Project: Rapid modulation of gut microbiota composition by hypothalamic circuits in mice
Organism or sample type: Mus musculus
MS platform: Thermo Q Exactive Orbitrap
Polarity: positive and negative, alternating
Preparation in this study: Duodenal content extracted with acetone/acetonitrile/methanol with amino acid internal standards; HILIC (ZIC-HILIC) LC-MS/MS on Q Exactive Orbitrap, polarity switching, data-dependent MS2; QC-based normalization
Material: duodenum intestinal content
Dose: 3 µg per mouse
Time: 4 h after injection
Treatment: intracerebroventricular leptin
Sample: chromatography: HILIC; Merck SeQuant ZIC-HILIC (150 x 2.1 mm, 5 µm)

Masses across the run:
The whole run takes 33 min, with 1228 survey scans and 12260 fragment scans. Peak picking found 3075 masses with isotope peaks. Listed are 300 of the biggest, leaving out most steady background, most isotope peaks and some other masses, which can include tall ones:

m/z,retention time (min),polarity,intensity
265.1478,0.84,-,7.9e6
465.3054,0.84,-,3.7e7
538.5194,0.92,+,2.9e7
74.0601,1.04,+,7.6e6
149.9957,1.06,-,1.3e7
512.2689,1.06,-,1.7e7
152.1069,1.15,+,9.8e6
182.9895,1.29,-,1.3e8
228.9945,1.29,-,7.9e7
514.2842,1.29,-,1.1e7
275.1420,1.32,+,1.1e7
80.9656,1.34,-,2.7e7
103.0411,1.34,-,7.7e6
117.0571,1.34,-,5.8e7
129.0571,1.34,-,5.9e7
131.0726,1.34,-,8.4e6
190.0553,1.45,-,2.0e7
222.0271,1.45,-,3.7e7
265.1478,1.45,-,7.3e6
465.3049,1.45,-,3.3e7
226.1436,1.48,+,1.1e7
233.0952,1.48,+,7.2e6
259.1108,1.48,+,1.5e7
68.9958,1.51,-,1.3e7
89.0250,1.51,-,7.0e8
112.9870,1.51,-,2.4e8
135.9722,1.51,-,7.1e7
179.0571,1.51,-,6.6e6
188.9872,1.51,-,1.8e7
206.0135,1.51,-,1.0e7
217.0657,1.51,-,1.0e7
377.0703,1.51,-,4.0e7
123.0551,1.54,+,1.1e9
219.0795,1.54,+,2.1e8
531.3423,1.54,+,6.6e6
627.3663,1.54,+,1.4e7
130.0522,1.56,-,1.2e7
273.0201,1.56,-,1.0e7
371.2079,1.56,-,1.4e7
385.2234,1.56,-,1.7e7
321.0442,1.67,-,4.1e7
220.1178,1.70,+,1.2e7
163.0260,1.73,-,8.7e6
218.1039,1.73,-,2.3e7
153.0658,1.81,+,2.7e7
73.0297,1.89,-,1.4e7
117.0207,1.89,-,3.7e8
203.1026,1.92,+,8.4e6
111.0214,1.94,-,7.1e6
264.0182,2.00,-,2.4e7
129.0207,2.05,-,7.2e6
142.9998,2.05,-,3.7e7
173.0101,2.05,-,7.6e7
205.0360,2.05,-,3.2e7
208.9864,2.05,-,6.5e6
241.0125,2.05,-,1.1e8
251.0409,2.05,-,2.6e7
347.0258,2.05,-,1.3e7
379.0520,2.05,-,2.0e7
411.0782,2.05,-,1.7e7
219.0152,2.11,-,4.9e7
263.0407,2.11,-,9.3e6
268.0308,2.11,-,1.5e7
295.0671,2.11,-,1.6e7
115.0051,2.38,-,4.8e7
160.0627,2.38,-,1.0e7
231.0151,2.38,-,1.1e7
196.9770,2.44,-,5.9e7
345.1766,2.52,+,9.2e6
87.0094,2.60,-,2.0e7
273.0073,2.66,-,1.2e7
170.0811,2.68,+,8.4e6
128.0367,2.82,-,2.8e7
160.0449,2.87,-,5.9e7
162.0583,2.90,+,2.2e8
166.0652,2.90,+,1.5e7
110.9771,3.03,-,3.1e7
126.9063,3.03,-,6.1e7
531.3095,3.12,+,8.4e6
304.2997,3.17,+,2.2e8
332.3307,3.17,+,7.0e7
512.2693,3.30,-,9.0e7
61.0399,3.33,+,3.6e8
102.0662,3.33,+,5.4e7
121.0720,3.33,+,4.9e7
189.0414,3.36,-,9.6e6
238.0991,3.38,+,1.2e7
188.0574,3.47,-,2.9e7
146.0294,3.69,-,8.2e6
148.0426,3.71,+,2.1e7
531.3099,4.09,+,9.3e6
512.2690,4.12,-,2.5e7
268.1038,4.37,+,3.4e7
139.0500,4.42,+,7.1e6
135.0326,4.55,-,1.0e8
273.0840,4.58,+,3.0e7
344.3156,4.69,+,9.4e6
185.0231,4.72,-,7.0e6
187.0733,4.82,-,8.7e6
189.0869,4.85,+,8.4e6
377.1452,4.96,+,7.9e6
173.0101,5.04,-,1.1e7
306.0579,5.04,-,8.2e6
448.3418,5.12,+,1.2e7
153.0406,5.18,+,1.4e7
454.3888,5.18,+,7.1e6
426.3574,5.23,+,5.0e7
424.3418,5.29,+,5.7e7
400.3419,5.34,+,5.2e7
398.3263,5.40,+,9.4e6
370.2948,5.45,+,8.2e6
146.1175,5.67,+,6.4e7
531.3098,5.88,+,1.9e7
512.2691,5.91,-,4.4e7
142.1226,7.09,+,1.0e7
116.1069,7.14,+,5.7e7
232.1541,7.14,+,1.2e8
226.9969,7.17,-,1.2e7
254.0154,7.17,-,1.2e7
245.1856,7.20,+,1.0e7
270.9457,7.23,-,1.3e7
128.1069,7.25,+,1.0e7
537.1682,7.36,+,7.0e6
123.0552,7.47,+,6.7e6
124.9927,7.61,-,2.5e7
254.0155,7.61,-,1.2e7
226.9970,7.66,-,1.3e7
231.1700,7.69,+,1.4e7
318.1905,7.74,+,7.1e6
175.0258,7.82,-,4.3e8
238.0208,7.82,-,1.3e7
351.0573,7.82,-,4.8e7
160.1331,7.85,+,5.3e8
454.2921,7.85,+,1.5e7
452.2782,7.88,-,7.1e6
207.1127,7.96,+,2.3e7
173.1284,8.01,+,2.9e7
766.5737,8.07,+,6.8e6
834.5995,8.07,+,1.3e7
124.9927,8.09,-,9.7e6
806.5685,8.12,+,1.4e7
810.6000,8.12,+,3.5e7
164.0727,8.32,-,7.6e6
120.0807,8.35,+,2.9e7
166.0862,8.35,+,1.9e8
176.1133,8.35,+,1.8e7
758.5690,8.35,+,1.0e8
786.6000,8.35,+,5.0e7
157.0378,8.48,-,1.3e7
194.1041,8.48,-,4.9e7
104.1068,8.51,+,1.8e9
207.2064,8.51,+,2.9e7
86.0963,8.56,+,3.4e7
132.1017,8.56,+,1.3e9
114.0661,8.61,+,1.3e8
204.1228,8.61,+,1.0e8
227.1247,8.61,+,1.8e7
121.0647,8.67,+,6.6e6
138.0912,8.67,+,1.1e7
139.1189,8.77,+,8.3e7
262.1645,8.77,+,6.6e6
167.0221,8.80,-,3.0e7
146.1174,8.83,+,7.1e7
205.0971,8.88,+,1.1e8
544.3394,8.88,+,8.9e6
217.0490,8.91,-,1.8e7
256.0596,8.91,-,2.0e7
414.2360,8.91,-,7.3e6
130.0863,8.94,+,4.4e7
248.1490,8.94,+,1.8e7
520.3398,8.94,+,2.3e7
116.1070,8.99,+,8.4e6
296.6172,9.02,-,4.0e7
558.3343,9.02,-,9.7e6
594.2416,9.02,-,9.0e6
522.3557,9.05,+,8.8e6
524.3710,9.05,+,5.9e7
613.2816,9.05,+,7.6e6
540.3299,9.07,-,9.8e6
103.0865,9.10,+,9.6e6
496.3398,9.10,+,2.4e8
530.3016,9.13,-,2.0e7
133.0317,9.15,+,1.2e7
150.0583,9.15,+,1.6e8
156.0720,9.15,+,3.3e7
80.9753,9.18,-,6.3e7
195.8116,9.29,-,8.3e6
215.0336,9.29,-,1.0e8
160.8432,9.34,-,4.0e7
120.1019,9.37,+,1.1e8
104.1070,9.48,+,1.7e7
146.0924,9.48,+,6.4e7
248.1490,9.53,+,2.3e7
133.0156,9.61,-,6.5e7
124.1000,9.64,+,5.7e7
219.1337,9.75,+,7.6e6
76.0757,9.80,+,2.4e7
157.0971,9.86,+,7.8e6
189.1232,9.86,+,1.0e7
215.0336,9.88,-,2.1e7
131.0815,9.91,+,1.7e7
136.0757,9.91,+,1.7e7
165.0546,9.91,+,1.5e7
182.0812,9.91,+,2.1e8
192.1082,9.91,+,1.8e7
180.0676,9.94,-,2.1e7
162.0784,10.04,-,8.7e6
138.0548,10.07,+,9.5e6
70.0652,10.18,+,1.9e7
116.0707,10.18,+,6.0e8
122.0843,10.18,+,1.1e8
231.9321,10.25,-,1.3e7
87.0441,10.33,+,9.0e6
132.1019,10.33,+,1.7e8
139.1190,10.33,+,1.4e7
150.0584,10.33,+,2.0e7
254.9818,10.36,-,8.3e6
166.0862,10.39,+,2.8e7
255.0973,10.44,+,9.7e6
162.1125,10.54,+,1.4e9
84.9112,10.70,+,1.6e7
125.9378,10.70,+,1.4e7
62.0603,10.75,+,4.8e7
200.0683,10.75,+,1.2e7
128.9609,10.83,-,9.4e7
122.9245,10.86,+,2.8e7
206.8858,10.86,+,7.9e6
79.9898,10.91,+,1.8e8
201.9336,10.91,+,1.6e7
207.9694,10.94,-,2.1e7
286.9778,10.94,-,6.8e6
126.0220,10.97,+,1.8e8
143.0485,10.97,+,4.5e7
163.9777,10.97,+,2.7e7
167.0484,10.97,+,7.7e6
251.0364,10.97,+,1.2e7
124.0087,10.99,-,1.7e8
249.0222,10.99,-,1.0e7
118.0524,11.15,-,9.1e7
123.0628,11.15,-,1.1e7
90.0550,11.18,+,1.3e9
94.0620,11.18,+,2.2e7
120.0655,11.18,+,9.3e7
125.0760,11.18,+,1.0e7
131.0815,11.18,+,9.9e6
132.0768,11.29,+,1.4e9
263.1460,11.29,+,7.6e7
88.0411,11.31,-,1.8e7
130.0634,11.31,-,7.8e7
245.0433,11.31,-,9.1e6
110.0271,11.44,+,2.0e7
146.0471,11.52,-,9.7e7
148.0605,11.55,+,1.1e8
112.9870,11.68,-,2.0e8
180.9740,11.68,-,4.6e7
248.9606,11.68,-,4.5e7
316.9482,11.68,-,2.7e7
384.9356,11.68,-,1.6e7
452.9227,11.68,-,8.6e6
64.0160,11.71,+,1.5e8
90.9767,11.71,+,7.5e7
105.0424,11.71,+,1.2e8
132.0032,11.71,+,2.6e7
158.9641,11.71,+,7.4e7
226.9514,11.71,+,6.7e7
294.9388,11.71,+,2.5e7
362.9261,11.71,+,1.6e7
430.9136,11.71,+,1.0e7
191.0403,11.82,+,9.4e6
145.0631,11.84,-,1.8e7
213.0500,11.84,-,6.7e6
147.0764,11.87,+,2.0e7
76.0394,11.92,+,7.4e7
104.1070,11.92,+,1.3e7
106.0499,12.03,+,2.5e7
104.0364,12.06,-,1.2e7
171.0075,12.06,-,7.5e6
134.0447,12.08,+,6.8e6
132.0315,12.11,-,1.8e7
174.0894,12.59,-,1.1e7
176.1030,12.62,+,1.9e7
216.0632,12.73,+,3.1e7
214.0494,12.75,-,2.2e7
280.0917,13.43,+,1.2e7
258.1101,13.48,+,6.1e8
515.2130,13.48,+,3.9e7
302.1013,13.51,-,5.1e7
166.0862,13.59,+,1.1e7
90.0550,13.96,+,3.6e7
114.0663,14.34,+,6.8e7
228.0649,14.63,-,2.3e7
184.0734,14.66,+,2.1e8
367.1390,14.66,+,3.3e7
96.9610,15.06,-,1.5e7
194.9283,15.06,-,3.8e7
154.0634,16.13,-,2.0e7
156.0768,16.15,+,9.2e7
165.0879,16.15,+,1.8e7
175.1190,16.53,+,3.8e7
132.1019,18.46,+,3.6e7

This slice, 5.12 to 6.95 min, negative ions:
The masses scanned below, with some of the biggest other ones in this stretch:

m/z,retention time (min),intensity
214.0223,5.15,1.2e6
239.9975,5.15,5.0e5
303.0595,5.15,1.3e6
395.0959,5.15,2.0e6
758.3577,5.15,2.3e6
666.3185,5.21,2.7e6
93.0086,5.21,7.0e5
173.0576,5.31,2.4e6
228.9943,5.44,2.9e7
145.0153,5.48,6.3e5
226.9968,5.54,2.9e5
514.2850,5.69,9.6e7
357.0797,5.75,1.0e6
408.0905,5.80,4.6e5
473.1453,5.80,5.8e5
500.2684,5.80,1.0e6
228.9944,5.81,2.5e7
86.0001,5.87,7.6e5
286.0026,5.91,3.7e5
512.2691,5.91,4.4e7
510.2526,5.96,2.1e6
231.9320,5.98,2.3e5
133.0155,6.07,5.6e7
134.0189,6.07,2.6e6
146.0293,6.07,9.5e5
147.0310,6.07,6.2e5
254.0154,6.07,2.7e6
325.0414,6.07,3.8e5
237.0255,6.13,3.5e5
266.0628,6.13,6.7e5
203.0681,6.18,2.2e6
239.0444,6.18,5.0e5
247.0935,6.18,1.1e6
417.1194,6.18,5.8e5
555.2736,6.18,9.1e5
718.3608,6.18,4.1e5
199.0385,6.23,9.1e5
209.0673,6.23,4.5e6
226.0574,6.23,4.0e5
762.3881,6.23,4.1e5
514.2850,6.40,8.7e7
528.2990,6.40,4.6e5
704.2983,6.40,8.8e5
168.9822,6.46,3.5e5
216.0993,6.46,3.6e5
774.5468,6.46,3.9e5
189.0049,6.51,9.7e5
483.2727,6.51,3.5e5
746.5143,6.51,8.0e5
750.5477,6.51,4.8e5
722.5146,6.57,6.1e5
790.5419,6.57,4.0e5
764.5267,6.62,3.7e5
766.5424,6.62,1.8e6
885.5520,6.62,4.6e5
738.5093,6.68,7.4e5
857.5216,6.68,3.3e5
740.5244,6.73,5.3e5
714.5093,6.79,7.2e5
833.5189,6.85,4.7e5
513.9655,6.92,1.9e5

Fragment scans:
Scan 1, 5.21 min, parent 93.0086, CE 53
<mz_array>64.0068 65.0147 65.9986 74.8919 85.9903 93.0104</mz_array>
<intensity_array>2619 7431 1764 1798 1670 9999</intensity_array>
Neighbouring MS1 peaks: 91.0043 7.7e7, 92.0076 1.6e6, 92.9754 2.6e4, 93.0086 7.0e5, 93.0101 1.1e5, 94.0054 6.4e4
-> Losses from the precursor: HCN to 65.9986, CO to 65.0147. No confident formula. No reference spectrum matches.

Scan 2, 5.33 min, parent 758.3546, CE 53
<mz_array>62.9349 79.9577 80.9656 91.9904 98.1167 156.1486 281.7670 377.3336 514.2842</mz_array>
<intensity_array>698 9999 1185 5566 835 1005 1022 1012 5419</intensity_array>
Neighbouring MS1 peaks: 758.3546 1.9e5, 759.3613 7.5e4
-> No confident formula. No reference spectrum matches.

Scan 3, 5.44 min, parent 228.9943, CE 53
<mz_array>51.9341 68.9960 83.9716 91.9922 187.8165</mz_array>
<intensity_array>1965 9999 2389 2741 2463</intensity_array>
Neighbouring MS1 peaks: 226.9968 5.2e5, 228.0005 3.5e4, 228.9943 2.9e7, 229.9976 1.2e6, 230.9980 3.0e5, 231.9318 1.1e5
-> The ion is C4H3F6O4-. Estimated probability 0.97. Likely class: Organooxygen compounds. A better scan would help confirm this.
Assigned peaks: 68.9960 CF3-

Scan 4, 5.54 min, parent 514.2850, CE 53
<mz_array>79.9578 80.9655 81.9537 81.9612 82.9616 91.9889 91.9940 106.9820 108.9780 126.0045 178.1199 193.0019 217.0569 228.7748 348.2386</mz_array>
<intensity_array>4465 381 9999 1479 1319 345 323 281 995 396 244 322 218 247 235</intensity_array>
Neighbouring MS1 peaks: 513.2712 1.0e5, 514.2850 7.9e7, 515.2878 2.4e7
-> Tentative composition C26H44NO7S-. Some main peaks are unassigned, so the spectrum may be mixed.

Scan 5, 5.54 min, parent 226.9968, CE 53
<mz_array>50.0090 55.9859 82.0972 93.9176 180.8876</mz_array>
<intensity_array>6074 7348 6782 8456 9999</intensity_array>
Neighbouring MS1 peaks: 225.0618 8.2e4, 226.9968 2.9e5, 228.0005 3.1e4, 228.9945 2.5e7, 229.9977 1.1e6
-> Likely inorganic or metal-containing ion. Estimated probability 0.65.

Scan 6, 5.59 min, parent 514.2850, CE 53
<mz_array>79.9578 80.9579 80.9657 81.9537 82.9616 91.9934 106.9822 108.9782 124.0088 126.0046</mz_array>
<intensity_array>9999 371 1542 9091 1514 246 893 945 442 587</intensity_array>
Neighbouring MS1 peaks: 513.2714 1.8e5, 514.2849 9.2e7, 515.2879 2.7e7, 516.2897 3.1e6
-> C26H44NO7S-; most likely C26H45NO7S as [M-H]-. No structure assigned. Estimated probability 0.85. Likely class: Steroids and steroid derivatives.
Assigned peaks: 80.9657 HO3S-; 126.0046 CH4NO6-
Structure candidates for C26H45NO7S [M-H]-, most likely first: taurohyocholic acid, CC(CCC(=O)NCCS(=O)(=O)O)C1CCC2C3C(O)C(O)C4CC(O)CCC4(C)C3CCC12C, p=0.07; Taurocholic acid, CC(CCC(=O)NCCS(=O)(=O)O)C1CCC2C3C(O)CC4CC(O)CCC4(C)C3CC(O)C12C, p=0.06; CC(CCC(=O)NCCS(=O)(=O)O)C1CCC2C3(O)CCC4CC(O)CCC4(C)C3CC(O)C12C, p=0.04; none of these, p=0.83

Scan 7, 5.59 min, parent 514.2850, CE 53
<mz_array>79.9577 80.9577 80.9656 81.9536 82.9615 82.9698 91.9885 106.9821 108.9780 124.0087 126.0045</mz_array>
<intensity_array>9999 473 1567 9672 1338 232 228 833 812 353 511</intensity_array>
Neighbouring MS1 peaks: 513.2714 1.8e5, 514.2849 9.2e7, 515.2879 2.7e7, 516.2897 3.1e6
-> C26H44NO7S-; most likely C26H45NO7S as [M-H]-. No structure assigned. Estimated probability 0.85. Likely class: Steroids and steroid derivatives.
Assigned peaks: 80.9656 HO3S-; 126.0045 CH4NO6-
Structure candidates for C26H45NO7S [M-H]-, most likely first: taurohyocholic acid, CC(CCC(=O)NCCS(=O)(=O)O)C1CCC2C3C(O)C(O)C4CC(O)CCC4(C)C3CCC12C, p=0.07; Taurocholic acid, CC(CCC(=O)NCCS(=O)(=O)O)C1CCC2C3C(O)CC4CC(O)CCC4(C)C3CC(O)C12C, p=0.06; CC(CCC(=O)NCCS(=O)(=O)O)C1CCC2C3(O)CCC4CC(O)CCC4(C)C3CC(O)C12C, p=0.04; none of these, p=0.83

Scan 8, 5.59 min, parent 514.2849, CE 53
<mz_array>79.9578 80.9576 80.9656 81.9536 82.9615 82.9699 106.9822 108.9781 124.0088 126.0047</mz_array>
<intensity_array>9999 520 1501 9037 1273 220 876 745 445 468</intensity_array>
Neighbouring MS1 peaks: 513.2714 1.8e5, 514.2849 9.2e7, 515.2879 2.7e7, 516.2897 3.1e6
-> C26H44NO7S-; most likely C26H45NO7S as [M-H]-. No structure assigned. Estimated probability 0.85. Likely class: Steroids and steroid derivatives.
Assigned peaks: 80.9656 HO3S-; 126.0047 CH4NO6-
Structure candidates for C26H45NO7S [M-H]-, most likely first: taurohyocholic acid, CC(CCC(=O)NCCS(=O)(=O)O)C1CCC2C3C(O)C(O)C4CC(O)CCC4(C)C3CCC12C, p=0.07; Taurocholic acid, CC(CCC(=O)NCCS(=O)(=O)O)C1CCC2C3C(O)CC4CC(O)CCC4(C)C3CC(O)C12C, p=0.06; CC(CCC(=O)NCCS(=O)(=O)O)C1CCC2C3(O)CCC4CC(O)CCC4(C)C3CC(O)C12C, p=0.04; none of these, p=0.83

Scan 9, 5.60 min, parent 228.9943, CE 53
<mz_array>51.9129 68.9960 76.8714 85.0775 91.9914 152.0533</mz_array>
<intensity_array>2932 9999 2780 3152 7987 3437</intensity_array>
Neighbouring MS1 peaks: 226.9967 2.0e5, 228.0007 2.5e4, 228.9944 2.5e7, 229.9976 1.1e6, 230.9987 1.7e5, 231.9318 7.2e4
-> The ion is C4H3F6O4-. Estimated probability 0.97. Likely class: Organooxygen compounds. A better scan would help confirm this.
Assigned peaks: 68.9960 CF3-

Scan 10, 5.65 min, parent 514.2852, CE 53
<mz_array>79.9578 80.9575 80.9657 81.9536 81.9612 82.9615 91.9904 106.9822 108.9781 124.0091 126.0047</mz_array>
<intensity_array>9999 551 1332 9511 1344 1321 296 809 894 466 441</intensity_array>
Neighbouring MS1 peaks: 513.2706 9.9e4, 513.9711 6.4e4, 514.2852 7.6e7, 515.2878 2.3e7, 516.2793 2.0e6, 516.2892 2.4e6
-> [M-H]- of C26H45NO7S; probably Taurocholic acid, CC(CCC(=O)NCCS(=O)(=O)O)C1CCC2C3C(O)CC4CC(O)CCC4(C)C3CC(O)C12C or a near isomer. Some main peaks are unassigned, so the spectrum may be mixed.

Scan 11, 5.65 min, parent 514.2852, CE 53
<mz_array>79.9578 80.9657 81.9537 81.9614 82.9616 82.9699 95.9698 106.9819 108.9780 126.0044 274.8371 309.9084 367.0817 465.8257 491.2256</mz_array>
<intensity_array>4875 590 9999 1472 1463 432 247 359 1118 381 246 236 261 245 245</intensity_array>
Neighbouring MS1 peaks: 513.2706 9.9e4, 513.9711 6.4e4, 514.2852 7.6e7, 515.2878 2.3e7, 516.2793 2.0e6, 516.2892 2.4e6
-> Tentative composition C26H44NO7S-. Some main peaks are unassigned, so the spectrum may be mixed.

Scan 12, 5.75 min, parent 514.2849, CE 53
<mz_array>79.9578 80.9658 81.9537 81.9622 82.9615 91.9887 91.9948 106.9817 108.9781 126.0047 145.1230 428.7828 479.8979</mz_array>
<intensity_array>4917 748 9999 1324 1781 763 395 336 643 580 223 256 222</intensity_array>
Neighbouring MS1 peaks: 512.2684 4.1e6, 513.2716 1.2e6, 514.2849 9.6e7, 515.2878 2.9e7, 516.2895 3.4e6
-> Tentative composition C26H44NO7S-. Some main peaks are unassigned, so the spectrum may be mixed.

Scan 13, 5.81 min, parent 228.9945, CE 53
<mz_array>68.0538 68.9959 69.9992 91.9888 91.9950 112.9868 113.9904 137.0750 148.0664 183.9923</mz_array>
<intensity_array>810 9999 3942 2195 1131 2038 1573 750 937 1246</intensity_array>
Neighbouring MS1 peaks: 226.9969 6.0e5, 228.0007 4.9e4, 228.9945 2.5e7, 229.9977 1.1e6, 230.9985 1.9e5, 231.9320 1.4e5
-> The ion is C4H3F6O4-. A better scan would help confirm this.

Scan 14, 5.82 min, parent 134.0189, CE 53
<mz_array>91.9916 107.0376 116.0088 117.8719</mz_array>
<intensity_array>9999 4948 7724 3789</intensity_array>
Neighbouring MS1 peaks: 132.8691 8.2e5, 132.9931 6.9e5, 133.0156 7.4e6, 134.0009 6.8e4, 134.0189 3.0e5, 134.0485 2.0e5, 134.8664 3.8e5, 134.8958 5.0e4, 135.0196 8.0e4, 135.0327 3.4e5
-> Tentative composition C5HN4O-. The selected precursor is its M+1 isotope peak. The spectrum may be mixed.

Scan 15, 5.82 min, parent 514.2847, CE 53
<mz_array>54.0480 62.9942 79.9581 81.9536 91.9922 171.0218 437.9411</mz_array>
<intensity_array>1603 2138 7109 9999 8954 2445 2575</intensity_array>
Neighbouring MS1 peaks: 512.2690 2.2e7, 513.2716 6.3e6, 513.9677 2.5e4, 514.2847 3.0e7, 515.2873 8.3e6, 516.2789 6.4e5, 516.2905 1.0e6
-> Tentative composition C26H44NO7S-. A better scan would help confirm this. Some main peaks are unassigned, so the spectrum may be mixed.

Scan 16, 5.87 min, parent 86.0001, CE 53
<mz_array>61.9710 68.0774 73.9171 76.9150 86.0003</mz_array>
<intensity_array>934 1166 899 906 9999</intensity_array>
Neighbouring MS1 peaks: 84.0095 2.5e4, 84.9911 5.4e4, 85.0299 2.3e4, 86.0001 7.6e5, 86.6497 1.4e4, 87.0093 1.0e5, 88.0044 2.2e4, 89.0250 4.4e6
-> Likely inorganic or metal-containing ion. Estimated probability 0.65.

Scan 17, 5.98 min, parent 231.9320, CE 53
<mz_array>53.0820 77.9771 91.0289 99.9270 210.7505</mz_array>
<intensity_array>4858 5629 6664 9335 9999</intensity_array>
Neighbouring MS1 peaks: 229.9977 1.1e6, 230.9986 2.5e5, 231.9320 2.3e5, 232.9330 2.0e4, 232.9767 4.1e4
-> Likely inorganic or metal-containing ion. Estimated probability 0.65.

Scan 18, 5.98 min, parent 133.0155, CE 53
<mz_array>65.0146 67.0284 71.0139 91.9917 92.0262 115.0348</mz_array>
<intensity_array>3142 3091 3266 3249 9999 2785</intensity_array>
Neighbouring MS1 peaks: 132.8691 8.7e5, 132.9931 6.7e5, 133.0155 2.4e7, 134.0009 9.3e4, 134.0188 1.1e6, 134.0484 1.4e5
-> Tentative composition C5HN4O-. A better scan would help confirm this. Some main peaks are unassigned, so the spectrum may be mixed.

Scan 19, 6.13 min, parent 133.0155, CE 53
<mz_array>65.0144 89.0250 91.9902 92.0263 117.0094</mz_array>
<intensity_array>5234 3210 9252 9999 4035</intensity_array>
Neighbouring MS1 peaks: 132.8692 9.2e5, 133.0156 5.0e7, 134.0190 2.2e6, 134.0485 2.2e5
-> Tentative composition C5HN4O-. A better scan would help confirm this. Some main peaks are unassigned, so the spectrum may be mixed.

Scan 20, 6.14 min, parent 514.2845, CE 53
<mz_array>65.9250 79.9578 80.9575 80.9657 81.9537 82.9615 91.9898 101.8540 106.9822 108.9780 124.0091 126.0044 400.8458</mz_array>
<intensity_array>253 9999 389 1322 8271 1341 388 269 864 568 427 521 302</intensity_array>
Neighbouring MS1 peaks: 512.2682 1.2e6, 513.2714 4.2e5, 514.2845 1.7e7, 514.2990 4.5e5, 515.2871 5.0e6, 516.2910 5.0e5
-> C26H44NO7S-; most likely C26H45NO7S as [M-H]-. No structure assigned. Estimated probability 0.85. Likely class: Steroids and steroid derivatives.
Assigned peaks: 80.9657 HO3S-; 126.0044 CH4NO6-
Structure candidates for C26H45NO7S [M-H]-, most likely first: taurohyocholic acid, CC(CCC(=O)NCCS(=O)(=O)O)C1CCC2C3C(O)C(O)C4CC(O)CCC4(C)C3CCC12C, p=0.07; Taurocholic acid, CC(CCC(=O)NCCS(=O)(=O)O)C1CCC2C3C(O)CC4CC(O)CCC4(C)C3CC(O)C12C, p=0.06; CC(CCC(=O)NCCS(=O)(=O)O)C1CCC2C3(O)CCC4CC(O)CCC4(C)C3CC(O)C12C, p=0.04; none of these, p=0.83

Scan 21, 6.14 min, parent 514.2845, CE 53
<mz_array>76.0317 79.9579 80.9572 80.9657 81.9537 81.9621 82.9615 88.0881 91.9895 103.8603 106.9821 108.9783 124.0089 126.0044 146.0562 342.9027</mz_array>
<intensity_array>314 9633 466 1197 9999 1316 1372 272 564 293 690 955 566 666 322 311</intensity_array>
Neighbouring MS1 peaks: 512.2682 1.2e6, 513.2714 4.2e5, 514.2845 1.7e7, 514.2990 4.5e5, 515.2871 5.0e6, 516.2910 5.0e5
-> Tentative composition C26H44NO7S-. Some main peaks are unassigned, so the spectrum may be mixed.

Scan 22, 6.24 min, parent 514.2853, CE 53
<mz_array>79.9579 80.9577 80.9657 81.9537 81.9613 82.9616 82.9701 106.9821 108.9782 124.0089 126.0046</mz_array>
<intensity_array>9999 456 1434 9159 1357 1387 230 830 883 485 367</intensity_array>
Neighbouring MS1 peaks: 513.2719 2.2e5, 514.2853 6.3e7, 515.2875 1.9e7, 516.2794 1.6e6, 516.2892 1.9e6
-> [M-H]- of C26H45NO7S; probably Taurocholic acid, CC(CCC(=O)NCCS(=O)(=O)O)C1CCC2C3C(O)CC4CC(O)CCC4(C)C3CC(O)C12C or a near isomer. Some main peaks are unassigned, so the spectrum may be mixed.

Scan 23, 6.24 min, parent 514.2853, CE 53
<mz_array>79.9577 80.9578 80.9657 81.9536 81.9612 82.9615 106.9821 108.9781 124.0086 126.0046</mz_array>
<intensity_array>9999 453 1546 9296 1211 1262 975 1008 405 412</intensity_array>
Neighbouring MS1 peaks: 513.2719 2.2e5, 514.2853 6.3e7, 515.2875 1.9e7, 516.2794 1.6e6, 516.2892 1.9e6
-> C26H44NO7S-; most likely C26H45NO7S as [M-H]-. No structure assigned. Estimated probability 0.85. Likely class: Steroids and steroid derivatives.
Assigned peaks: 80.9657 HO3S-; 126.0046 CH4NO6-
Structure candidates for C26H45NO7S [M-H]-, most likely first: taurohyocholic acid, CC(CCC(=O)NCCS(=O)(=O)O)C1CCC2C3C(O)C(O)C4CC(O)CCC4(C)C3CCC12C, p=0.07; Taurocholic acid, CC(CCC(=O)NCCS(=O)(=O)O)C1CCC2C3C(O)CC4CC(O)CCC4(C)C3CC(O)C12C, p=0.06; CC(CCC(=O)NCCS(=O)(=O)O)C1CCC2C3(O)CCC4CC(O)CCC4(C)C3CC(O)C12C, p=0.04; none of these, p=0.83

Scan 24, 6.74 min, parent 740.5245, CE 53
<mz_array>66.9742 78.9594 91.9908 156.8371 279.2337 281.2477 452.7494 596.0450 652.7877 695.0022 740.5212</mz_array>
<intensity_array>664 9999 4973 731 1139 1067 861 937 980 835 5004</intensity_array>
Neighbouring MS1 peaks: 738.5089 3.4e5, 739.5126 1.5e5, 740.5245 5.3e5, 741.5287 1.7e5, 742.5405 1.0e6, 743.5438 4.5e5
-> Tentative formulas, best first: C41H75NO8P- 0.76. Top candidate: [M-H]- of C41H76NO8P. Assuming C41H75NO8P-: assigned product ions: 279.2337 C18H31O2-, 78.9594 O3P-. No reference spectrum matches.

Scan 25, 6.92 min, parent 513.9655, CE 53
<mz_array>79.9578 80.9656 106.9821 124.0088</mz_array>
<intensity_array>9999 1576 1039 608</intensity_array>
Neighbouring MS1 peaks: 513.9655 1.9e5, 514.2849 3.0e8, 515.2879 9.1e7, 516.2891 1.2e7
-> Likely inorganic or metal-containing ion. Estimated probability 0.80. The spectrum may be mixed.

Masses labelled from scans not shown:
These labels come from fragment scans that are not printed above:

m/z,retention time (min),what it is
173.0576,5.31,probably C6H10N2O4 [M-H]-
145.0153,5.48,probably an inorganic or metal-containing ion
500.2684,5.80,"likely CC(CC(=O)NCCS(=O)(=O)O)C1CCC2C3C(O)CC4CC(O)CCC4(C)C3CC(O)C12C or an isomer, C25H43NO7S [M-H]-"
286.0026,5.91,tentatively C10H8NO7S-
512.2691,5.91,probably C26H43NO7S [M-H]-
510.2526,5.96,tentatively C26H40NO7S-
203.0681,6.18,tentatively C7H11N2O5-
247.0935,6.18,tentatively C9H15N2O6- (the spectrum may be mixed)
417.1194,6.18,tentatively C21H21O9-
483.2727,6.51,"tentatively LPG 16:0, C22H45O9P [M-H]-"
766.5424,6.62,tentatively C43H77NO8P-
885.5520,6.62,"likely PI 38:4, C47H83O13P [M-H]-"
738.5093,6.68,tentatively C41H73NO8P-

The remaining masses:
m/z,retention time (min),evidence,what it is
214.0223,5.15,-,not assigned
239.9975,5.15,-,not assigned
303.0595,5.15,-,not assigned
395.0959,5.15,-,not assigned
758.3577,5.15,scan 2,not assigned
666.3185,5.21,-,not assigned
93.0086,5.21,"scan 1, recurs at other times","not assigned (perhaps background, or a peak's tail)"
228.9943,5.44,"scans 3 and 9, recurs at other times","probably C4H3F6O4- (perhaps background, or a peak's tail)"
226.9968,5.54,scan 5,probably an inorganic or metal-containing ion
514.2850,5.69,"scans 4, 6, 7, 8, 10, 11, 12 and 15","likely Taurocholic acid or an isomer, C26H45NO7S [M-H]- (the spectrum may be mixed)"
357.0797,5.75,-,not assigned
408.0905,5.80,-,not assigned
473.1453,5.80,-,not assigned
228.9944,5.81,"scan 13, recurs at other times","probably C4H3F6O4- (perhaps background, or a peak's tail)"
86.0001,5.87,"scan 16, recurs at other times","probably an inorganic or metal-containing ion (perhaps background, or a peak's tail)"
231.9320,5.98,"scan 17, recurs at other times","probably an inorganic or metal-containing ion (perhaps background, or a peak's tail)"
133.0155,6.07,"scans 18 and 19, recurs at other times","tentatively C5HN4O- (the spectrum may be mixed) (perhaps background, or a peak's tail)"
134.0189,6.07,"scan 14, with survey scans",probably an isotope peak of 133.0155
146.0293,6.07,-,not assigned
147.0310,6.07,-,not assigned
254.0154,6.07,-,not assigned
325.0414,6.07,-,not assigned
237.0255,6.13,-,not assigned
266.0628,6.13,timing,probably [M+NO3]- of the molecule that gives 203.0681 (tentatively C7H12N2O5)
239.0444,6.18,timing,probably [M+Cl]- of the molecule that gives 203.0681 (tentatively C7H12N2O5)
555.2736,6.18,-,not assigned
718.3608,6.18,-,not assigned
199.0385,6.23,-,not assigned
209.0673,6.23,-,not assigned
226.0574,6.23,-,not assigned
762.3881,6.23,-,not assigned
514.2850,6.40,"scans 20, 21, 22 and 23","likely Taurocholic acid or an isomer, C26H45NO7S [M-H]- (the spectrum may be mixed)"
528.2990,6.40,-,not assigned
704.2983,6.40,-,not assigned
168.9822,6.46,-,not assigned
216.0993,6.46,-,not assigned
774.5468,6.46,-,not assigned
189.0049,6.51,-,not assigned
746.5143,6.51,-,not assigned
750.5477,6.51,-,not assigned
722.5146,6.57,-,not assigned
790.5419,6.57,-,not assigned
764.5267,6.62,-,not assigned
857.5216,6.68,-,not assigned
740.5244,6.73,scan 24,not assigned
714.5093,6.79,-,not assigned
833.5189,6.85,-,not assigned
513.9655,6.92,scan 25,probably an inorganic or metal-containing ion

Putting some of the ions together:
- At 6.18 min, 3 masses probably come from one molecule, C7H12N2O5: 203.0681 [M-H]-, 239.0444 [M+Cl]- and 266.0628 [M+NO3]-.